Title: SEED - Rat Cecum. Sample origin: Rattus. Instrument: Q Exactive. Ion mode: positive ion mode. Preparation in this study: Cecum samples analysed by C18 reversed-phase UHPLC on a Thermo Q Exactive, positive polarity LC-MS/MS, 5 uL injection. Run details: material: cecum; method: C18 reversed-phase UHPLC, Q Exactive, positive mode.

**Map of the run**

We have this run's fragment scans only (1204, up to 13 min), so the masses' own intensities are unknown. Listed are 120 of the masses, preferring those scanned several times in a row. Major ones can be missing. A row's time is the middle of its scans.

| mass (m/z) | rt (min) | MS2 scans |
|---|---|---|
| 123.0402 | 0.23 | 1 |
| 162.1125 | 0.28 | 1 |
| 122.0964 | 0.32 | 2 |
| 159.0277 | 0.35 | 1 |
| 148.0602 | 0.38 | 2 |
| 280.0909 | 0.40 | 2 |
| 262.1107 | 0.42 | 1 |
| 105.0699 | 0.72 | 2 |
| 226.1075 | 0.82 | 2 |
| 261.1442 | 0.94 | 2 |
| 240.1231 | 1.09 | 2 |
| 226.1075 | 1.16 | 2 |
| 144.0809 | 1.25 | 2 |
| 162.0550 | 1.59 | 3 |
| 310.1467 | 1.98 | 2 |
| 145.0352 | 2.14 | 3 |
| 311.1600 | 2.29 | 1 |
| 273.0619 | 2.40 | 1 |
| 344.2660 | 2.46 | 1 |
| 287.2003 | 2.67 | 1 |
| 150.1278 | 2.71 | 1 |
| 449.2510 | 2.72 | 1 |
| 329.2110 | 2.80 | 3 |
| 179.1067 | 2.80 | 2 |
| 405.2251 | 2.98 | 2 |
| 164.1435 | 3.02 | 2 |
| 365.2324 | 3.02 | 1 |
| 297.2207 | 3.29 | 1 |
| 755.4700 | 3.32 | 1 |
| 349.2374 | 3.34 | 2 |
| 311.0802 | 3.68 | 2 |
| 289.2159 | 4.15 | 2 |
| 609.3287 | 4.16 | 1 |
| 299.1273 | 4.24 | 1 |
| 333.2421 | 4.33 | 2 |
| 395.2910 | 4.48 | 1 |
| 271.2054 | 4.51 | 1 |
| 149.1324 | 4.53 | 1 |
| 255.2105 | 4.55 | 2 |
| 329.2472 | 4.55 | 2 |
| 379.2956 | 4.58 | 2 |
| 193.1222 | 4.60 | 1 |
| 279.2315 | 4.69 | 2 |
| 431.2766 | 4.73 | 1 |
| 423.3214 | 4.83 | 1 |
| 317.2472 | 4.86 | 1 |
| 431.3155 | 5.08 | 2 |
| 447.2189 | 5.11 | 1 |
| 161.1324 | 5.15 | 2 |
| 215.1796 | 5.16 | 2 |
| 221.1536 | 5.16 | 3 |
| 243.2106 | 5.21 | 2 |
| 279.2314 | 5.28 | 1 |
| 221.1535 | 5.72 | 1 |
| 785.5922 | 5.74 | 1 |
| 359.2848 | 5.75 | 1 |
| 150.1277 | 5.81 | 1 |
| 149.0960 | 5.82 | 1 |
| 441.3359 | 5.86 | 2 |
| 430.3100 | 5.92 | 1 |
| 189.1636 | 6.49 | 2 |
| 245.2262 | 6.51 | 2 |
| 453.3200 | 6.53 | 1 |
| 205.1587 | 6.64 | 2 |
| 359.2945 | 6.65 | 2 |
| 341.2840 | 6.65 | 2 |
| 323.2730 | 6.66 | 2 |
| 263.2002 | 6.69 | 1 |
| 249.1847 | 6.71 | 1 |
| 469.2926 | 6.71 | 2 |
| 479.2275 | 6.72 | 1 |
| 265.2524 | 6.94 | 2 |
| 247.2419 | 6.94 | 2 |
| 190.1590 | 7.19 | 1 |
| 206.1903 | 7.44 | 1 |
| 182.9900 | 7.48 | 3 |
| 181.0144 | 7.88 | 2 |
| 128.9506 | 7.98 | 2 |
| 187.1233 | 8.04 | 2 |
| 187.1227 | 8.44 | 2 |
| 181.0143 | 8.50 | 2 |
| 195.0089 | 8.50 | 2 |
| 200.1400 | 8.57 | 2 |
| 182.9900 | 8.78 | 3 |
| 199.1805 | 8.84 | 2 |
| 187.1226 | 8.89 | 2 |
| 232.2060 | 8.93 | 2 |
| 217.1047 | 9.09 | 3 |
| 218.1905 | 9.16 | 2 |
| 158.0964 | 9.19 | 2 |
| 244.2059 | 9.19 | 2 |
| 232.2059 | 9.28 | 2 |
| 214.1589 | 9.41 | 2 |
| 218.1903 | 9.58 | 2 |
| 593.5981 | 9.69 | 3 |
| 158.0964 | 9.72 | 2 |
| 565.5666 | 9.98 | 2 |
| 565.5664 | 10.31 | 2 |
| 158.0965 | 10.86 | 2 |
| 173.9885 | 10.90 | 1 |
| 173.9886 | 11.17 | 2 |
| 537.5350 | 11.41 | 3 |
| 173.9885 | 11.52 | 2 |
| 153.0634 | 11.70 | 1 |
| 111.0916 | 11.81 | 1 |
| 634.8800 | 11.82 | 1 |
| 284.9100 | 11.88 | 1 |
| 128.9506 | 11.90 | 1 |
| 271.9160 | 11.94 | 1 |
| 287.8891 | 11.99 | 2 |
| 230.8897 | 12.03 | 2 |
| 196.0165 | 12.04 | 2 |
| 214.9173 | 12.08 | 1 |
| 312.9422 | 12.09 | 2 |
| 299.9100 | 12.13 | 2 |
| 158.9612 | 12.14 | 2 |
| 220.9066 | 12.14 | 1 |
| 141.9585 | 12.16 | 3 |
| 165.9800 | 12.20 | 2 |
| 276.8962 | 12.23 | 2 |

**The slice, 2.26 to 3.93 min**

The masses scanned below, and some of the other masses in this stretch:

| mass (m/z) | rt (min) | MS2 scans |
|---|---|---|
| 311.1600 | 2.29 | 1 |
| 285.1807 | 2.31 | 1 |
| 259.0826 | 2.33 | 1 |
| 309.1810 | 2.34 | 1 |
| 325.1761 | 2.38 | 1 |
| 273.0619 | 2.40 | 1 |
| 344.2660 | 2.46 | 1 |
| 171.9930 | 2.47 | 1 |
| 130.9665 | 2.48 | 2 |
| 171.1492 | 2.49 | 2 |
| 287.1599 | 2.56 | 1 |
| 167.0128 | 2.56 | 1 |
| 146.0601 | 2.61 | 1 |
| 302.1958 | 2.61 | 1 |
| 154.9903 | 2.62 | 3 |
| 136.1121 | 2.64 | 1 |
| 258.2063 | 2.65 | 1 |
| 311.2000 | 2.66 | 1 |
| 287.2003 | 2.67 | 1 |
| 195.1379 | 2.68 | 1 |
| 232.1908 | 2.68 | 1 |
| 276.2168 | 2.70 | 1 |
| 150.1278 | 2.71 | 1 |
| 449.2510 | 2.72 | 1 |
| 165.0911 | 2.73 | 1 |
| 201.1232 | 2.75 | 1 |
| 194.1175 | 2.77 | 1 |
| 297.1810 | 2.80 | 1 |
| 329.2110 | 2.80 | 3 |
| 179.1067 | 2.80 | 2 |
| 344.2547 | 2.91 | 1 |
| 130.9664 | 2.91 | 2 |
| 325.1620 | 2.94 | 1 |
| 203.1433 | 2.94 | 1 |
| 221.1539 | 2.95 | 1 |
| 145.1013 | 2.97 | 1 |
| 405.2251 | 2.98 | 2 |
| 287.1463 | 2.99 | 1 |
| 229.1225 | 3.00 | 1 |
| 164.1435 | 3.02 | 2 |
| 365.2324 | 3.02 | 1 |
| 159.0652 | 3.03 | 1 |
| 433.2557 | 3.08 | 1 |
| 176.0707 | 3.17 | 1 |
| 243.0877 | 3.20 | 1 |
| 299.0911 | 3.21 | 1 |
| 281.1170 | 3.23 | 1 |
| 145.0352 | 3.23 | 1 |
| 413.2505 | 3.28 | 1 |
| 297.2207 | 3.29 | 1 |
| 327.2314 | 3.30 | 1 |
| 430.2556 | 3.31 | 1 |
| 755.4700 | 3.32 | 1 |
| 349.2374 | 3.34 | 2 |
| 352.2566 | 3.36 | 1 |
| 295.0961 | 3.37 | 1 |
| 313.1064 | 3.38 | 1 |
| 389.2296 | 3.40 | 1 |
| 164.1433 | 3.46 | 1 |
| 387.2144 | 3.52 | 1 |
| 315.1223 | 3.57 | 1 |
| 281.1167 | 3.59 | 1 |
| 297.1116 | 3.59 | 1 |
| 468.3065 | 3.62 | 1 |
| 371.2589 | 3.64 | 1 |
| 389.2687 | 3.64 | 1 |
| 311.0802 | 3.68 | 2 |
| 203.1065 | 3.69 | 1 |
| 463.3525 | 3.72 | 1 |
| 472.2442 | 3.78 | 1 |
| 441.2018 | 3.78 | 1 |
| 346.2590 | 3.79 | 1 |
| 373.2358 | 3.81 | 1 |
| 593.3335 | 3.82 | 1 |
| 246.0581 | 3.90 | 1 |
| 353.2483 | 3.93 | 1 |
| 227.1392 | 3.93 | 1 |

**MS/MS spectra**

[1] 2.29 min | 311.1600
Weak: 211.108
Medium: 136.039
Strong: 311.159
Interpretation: Ion C15H23N2O5+, likely [M+H]+ of C15H22N2O5; structure open. This scan alone may not settle the call. Estimated probability 0.76.
Peak formulas, by exact mass:
- 311.159 precursor
- 211.108 C10H15N2O3+
- 136.039 C7H6NO2+

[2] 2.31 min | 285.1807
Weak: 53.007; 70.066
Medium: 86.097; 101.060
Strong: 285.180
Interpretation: Tentative composition C14H25N2O4+. Estimated probability 0.56.
Peak formulas, by exact mass:
- 285.180 precursor
- 101.060 C5H9O2+
- 86.097 C5H12N+
- 70.066 C4H8N+

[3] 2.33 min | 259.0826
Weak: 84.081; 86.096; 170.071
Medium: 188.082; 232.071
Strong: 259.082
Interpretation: Ion C12H11N4O3+, likely [M+H]+ of C12H10N4O3; structure open. This scan alone may not settle the call. Estimated probability 0.91.
Chance of each structure for C12H10N4O3 [M+H]+:
- 8-methoxy-7-methyl-1H-benzo[g]pteridine-2,4-dione, COc1cc2nc3[nH]c(=O)[nH]c(=O)c3nc2cc1C 0.09
- 11-hydroxylumichrome, Cc1cc2nc3[nH]c(=O)[nH]c(=O)c3nc2cc1CO 0.06
- something else 0.85
Peak formulas, by exact mass:
- 259.082 precursor
- 232.071 C11H10N3O3+
- 188.082 C10H10N3O+
- 170.071 C10H8N3+

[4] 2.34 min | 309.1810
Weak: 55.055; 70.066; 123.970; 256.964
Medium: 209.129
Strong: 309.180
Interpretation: Ion C16H25N2O4+, likely [M+H]+ of C16H24N2O4; structure open. Estimated probability 0.74.
Peak formulas, by exact mass:
- 309.180 precursor
- 209.129 C11H17N2O2+
- 70.066 C4H8N+
- 55.055 C4H7+

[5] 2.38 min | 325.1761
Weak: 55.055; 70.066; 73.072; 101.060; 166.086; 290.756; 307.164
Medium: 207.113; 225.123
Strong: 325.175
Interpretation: Tentative composition C16H25N2O5+. This scan alone may not settle the call. Estimated probability 0.78.
Peak formulas, by exact mass:
- 325.175 precursor
- 307.164 C16H23N2O4+
- 225.123 C11H17N2O3+
- 207.113 C11H15N2O2+
- 166.086 C9H12NO2+
- 101.060 C5H9O2+
- 70.066 C4H8N+
- 55.055 C4H7+

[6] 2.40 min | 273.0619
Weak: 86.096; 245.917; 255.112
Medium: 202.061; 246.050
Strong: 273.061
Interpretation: Tentative composition C12H9N4O4+. This scan alone may not settle the call. Estimated probability 0.73.
Chance of each structure for C12H8N4O4 [M+H]+:
- 5-methyl-[1,3]benzodioxolo[5,6-g]pteridine-7,9-dione, Cn1c2nc(=O)[nH]c(=O)c-2nc2cc3c(cc21)OCO3 0.10
- something else 0.90
Peak formulas, by exact mass:
- 273.061 precursor
- 246.050 C11H8N3O4+
- 202.061 C10H8N3O2+

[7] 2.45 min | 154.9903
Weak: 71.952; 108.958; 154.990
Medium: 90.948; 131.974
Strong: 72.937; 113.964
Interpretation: Reads as inorganic or metal-containing ion. Estimated probability 0.80.

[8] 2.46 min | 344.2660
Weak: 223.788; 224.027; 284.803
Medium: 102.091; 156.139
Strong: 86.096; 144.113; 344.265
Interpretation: Small ions: 156.139 C9H18NO+, 144.113 C6H14N3O+, 102.091 C5H12NO+, 86.096 C5H12N+. Possible markers: 86.096 (leucine or isoleucine immonium). Candidate ion formulas, none certain: C16H34N5O3+, score 0.27.

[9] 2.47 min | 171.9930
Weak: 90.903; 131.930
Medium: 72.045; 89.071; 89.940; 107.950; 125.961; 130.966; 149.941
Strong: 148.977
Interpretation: Reads as inorganic or metal-containing ion. Estimated probability 0.80.

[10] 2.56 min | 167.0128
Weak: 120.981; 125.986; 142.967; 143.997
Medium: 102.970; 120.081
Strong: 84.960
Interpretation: Probably not a sample metabolite as such: calcium adduct ion, CaC5H7N2O2+. Estimated probability 0.86.

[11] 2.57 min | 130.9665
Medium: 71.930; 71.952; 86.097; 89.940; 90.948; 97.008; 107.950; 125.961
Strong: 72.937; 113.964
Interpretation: Reads as inorganic or metal-containing ion. Estimated probability 0.80.

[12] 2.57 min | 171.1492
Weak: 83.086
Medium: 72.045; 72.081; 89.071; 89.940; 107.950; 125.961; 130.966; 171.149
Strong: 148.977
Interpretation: Tentative composition C9H19N2O+. Much of the strong signal is not assigned to this ion.

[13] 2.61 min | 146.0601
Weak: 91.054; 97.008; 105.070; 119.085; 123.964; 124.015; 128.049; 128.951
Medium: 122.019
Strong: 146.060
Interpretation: Ion formula C9H8NO+; adduct and structure open.

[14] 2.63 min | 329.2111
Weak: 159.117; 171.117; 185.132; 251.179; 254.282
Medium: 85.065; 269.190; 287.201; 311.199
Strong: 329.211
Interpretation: Neutral losses: C2H2O to 287.201, C2H4O2 to 269.190. Small ions: 171.117 C13H15+, 159.117 C12H15+, 85.065 C5H9O+.

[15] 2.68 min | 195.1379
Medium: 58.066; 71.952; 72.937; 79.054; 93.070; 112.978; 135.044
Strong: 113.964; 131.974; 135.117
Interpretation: Ion C12H19O2+, likely [M+H]+ of C12H18O2; structure open. Much of the strong signal is not assigned to this ion.

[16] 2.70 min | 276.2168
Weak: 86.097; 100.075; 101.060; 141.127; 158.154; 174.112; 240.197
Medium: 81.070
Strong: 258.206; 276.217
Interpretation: Ion C14H30NO4+, likely [M+H]+ of C14H29NO4; structure open. Estimated probability 0.84.
Peak formulas, by exact mass:
- 276.217 precursor
- 258.206 C14H28NO3+
- 174.112 C8H16NO3+
- 158.154 C9H20NO+
- 141.127 C9H17O+
- 101.060 C5H9O2+
- 100.075 C5H10NO+
- 86.097 C5H12N+
- 81.070 C6H9+

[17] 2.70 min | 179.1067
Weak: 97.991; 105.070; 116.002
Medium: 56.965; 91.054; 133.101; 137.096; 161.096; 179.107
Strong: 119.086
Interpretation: Ion C11H15O2+, likely [M+H]+ of C11H14O2; structure open. Estimated probability 0.77.
Peak formulas, by exact mass:
- 179.107 precursor
- 161.096 C11H13O+
- 137.096 C9H13O+
- 133.101 C10H13+
- 119.086 C9H11+
- 105.070 C8H9+
- 91.054 C7H7+

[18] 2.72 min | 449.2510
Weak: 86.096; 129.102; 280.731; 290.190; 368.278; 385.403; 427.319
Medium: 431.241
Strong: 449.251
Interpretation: Neutral losses: H2O to 431.241. Small ions: 129.102 C6H13N2O+, 86.096 C5H12N+. Possible markers: 86.096 (leucine or isoleucine immonium).

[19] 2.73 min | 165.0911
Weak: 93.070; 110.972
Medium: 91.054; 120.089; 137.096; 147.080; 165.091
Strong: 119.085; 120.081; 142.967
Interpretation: Neutral losses: H2O to 147.080, CO to 137.096, CH2O2 to 119.085. Small ions: 120.081 C8H10N+, 119.085 C9H11+, 93.070 C7H9+, 91.054 C7H7+. Possible markers: 120.081 (phenylalanine immonium), 91.054 (benzyl or tropylium).

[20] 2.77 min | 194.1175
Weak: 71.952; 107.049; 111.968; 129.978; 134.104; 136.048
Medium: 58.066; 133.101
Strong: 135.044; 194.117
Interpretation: Tentatively (4-carboxyphenyl)methyl-trimethylazanium, C[N+](C)(C)Cc1ccc(C(=O)O)cc1 (C11H16NO2, [M]+). Estimated probability 0.55.
Chance of each structure for C11H16NO2 [M]+:
- (4-carboxyphenyl)methyl-trimethylazanium, C[N+](C)(C)Cc1ccc(C(=O)O)cc1 0.55
- (3-carboxyphenyl)methyl-trimethylazanium, C[N+](C)(C)Cc1cccc(C(=O)O)c1 0.06
- something else 0.39
Peak formulas, by exact mass:
- 194.117 precursor
- 135.044 C8H7O2+
- 133.101 C10H13+
- 58.066 C3H8N+

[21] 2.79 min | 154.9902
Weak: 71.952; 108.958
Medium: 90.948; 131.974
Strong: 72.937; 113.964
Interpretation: Reads as inorganic or metal-containing ion. Estimated probability 0.80.

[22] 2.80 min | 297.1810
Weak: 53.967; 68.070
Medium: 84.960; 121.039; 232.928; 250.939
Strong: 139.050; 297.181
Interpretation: Ion C15H25N2O4+, likely [M+H]+ of C15H24N2O4; structure open. This scan alone may not settle the call. Estimated probability 0.78.
Chance of each structure for C15H24N2O4 [M+H]+:
- CCOC(=O)c1cnn(C)c1COC1CCCC(OC)C1 0.10
- something else 0.90
Peak formulas, by exact mass:
- 297.181 precursor
- 139.050 C6H7N2O2+
- 121.039 C6H5N2O+

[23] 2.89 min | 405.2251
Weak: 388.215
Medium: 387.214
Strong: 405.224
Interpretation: Ion C21H34NaO6+, likely [M+Na]+ of C21H34O6; structure open. Estimated probability 0.98.
Chance of each structure for C21H34O6 [M+Na]+:
- Sarcostin, CC(O)C1(O)CCC2(O)C3(O)CC=C4CC(O)CCC4(C)C3CC(O)C12C 0.16
- CC(O)C1(O)CCC2(O)C3CC=C4CC(O)CCC4(C)C3C(O)C2(O)C1C 0.03
- something else 0.81
Peak formulas, by exact mass:
- 405.224 precursor
- 387.214 C21H32NaO5+

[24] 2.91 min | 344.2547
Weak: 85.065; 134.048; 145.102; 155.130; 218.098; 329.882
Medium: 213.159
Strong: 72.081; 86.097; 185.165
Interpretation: Ion C17H34N3O4+, likely [M+H]+ of C17H33N3O4; structure open. Estimated probability 0.97.
Chance of each structure for C17H33N3O4 [M+H]+:
- Val-Ile-Ile, CCC(C)C(NC(=O)C(NC(=O)C(N)C(C)C)C(C)CC)C(=O)O 0.06
- Val-Ile-Leu, CCC(C)C(NC(=O)C(N)C(C)C)C(=O)NC(CC(C)C)C(=O)O 0.04
- Val-Leu-Ile, CCC(C)C(NC(=O)C(CC(C)C)NC(=O)C(N)C(C)C)C(=O)O 0.03
- something else 0.87
Peak formulas, by exact mass:
- 213.159 C11H21N2O2+
- 185.165 C10H21N2O+
- 145.102 C11H13+
- 86.097 C5H12N+
- 85.065 C5H9O+
- 72.081 C4H10N+

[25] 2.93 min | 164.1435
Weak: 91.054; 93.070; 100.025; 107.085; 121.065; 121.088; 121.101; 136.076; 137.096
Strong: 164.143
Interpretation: Ion C11H18N+, likely [M+H]+ of C11H17N; structure open.

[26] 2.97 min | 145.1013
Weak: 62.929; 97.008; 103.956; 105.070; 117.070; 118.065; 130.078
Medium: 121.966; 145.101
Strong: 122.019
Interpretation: Ion formula C11H13+; adduct and structure open. May be an in-source fragment. Much of the strong signal is not assigned to this ion.

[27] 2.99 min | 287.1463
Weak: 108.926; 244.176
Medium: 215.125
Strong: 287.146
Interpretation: Ion C12H24NaO6+, likely [M+Na]+ of C12H24O6; structure open. Estimated probability 0.80.
Peak formulas, by exact mass:
- 287.146 precursor
- 215.125 C9H20NaO4+

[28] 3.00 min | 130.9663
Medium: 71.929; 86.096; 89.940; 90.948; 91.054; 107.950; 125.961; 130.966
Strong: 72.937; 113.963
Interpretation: Reads as inorganic or metal-containing ion. Estimated probability 0.80.

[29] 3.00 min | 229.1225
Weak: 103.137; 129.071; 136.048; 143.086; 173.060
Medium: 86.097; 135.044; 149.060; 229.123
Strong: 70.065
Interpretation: Small ions: 143.086 C11H11+, 86.097 C5H12N+, 70.065 C4H8N+. Possible markers: 86.097 (leucine or isoleucine immonium), 70.065 (proline immonium).

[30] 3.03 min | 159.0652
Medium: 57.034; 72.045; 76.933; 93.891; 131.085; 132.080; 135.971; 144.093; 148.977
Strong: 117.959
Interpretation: Tentative composition C7H11O4+. This scan alone may not settle the call.

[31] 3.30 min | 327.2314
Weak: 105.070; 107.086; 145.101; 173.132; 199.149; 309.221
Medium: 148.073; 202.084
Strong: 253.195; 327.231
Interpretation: Ion formula C22H31O2+; adduct and structure open. Estimated probability 1.00.
Peak formulas, by exact mass:
- 327.231 precursor
- 309.221 C22H29O+
- 253.195 C19H25+
- 199.149 C15H19+
- 173.132 C13H17+
- 145.101 C11H13+
- 107.086 C8H11+
- 105.070 C8H9+

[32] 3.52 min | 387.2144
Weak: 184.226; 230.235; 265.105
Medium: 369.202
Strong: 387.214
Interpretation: Ion formula C21H32NaO5+; adduct and structure open. Estimated probability 0.94.
Peak formulas, by exact mass:
- 387.214 precursor
- 369.202 C21H30NaO4+
- 265.105 C12H18NaO5+

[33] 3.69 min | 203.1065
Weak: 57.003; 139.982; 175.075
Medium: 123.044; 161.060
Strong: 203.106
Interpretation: Ion formula C13H15O2+; adduct and structure open. Estimated probability 0.96.
Peak formulas, by exact mass:
- 203.106 precursor
- 175.075 C11H11O2+
- 161.060 C10H9O2+
- 123.044 C7H7O2+

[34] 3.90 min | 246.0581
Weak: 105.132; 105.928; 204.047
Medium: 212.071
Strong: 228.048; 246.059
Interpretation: Ion C13H12NO2S+, likely [M+H]+ of C13H11NO2S; structure open. Estimated probability 0.92.
Peak formulas, by exact mass:
- 246.059 precursor
- 228.048 C13H10NOS+
- 212.071 C13H10NO2+
- 204.047 C11H10NOS+

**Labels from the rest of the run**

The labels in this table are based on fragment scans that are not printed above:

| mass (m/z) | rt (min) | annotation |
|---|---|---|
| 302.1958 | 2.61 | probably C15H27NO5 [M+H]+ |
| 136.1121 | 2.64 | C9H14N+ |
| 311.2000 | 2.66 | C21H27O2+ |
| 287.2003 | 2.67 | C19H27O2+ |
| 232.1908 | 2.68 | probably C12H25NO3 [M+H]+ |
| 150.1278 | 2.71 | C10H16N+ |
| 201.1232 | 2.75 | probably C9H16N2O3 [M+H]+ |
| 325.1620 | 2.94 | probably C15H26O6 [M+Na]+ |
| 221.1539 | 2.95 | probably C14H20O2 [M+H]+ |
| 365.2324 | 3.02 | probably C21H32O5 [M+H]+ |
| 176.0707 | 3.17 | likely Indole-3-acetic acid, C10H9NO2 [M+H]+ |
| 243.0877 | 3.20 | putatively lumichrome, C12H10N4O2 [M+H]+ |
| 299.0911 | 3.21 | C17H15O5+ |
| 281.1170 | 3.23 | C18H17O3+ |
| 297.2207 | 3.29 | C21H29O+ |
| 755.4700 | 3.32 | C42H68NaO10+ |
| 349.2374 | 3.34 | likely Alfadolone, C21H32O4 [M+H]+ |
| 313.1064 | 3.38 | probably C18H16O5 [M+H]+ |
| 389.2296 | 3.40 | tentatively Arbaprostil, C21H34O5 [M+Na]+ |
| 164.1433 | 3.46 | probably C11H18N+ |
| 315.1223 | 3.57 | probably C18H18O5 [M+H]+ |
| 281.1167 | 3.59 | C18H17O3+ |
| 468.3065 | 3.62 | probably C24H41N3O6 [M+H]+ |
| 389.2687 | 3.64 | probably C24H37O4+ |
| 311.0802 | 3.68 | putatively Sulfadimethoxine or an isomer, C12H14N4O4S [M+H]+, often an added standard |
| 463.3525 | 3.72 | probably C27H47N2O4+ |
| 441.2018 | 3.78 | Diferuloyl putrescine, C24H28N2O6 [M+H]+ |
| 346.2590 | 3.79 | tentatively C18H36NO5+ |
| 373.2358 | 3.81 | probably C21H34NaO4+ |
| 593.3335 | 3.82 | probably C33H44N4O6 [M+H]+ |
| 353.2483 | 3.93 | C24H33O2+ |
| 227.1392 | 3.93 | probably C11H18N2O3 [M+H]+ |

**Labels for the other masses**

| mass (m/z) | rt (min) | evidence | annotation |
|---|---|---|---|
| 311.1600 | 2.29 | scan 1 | probably C15H22N2O5 [M+H]+ |
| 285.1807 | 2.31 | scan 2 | tentatively C14H25N2O4+ |
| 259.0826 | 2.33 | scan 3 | probably C12H10N4O3 [M+H]+ |
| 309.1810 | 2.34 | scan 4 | probably C16H24N2O4 [M+H]+ |
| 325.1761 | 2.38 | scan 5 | tentatively C16H25N2O5+ |
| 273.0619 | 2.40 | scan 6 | tentatively C12H9N4O4+ |
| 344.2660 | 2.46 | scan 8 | unknown |
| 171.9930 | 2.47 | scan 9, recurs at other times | probably an inorganic or metal-containing ion (perhaps background, or a peak's tail) |
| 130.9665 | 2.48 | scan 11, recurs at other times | probably an inorganic or metal-containing ion (perhaps background, or a peak's tail) |
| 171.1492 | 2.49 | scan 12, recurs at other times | tentatively C9H19N2O+ (the spectrum may be mixed) (perhaps background, or a peak's tail) |
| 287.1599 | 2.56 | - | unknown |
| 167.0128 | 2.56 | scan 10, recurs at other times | probably a calcium adduct ion (perhaps background, or a peak's tail) |
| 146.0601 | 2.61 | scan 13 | probably C9H8NO+ |
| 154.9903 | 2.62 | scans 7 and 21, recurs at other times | probably an inorganic or metal-containing ion (perhaps background, or a peak's tail) |
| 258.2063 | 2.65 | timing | probably [M+H-H2O]+ of the molecule that gives 276.2168 (C14H29NO4) |
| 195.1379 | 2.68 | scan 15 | probably C12H18O2 [M+H]+ (the spectrum may be mixed) |
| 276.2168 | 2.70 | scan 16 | probably C14H29NO4 [M+H]+ |
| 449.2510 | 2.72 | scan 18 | unknown |
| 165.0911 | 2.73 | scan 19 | unknown |
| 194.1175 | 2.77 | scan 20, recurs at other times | tentatively (4-carboxyphenyl)methyl-trimethylazanium, C11H16NO2 [M]+, usually a lab contaminant (perhaps background, or a peak's tail) |
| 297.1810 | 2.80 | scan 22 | probably C15H24N2O4 [M+H]+ |
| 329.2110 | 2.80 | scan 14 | unknown |
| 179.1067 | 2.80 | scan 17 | probably C11H14O2 [M+H]+ |
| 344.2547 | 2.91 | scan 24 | probably C17H33N3O4 [M+H]+ |
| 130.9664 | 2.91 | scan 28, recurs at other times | probably an inorganic or metal-containing ion (perhaps background, or a peak's tail) |
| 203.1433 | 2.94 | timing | probably [M+H-H2O]+ of the molecule that gives 221.1539 (C14H20O2) |
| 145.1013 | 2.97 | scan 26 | probably C11H13+ (the spectrum may be mixed) |
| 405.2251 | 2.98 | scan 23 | probably C21H34O6 [M+Na]+ |
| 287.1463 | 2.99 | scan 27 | probably C12H24O6 [M+Na]+ |
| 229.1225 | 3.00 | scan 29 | unknown |
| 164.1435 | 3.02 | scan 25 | probably C11H17N [M+H]+ |
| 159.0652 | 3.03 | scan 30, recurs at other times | tentatively C7H11O4+ (perhaps background, or a peak's tail) |
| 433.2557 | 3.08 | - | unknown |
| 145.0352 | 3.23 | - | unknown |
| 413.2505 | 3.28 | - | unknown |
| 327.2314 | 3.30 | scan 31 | C22H31O2+ |
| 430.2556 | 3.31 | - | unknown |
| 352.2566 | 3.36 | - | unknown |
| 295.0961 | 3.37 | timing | probably [M+H-H2O]+ of the molecule that gives 313.1064 (C18H16O5) |
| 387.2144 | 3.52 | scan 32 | C21H32NaO5+ |
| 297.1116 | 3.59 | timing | probably [M+H-H2O]+ of the molecule that gives 315.1223 (C18H18O5) |
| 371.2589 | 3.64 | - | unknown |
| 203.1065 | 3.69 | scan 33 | C13H15O2+ |
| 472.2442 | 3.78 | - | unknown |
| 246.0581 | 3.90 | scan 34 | probably C13H11NO2S [M+H]+ |

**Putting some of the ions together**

- At 2.70 min, 2 masses probably come from one molecule, C14H29NO4: 276.2168 [M+H]+ and 258.2063 [M+H-H2O]+.
- At 2.95 min, 2 masses probably come from one molecule, C14H20O2: 221.1539 [M+H]+ and 203.1433 [M+H-H2O]+.
- At 3.38 min, 2 masses probably come from one molecule, C18H16O5: 313.1064 [M+H]+ and 295.0961 [M+H-H2O]+.
- At 3.57 min, 2 masses probably come from one molecule, C18H18O5: 315.1223 [M+H]+ and 297.1116 [M+H-H2O]+.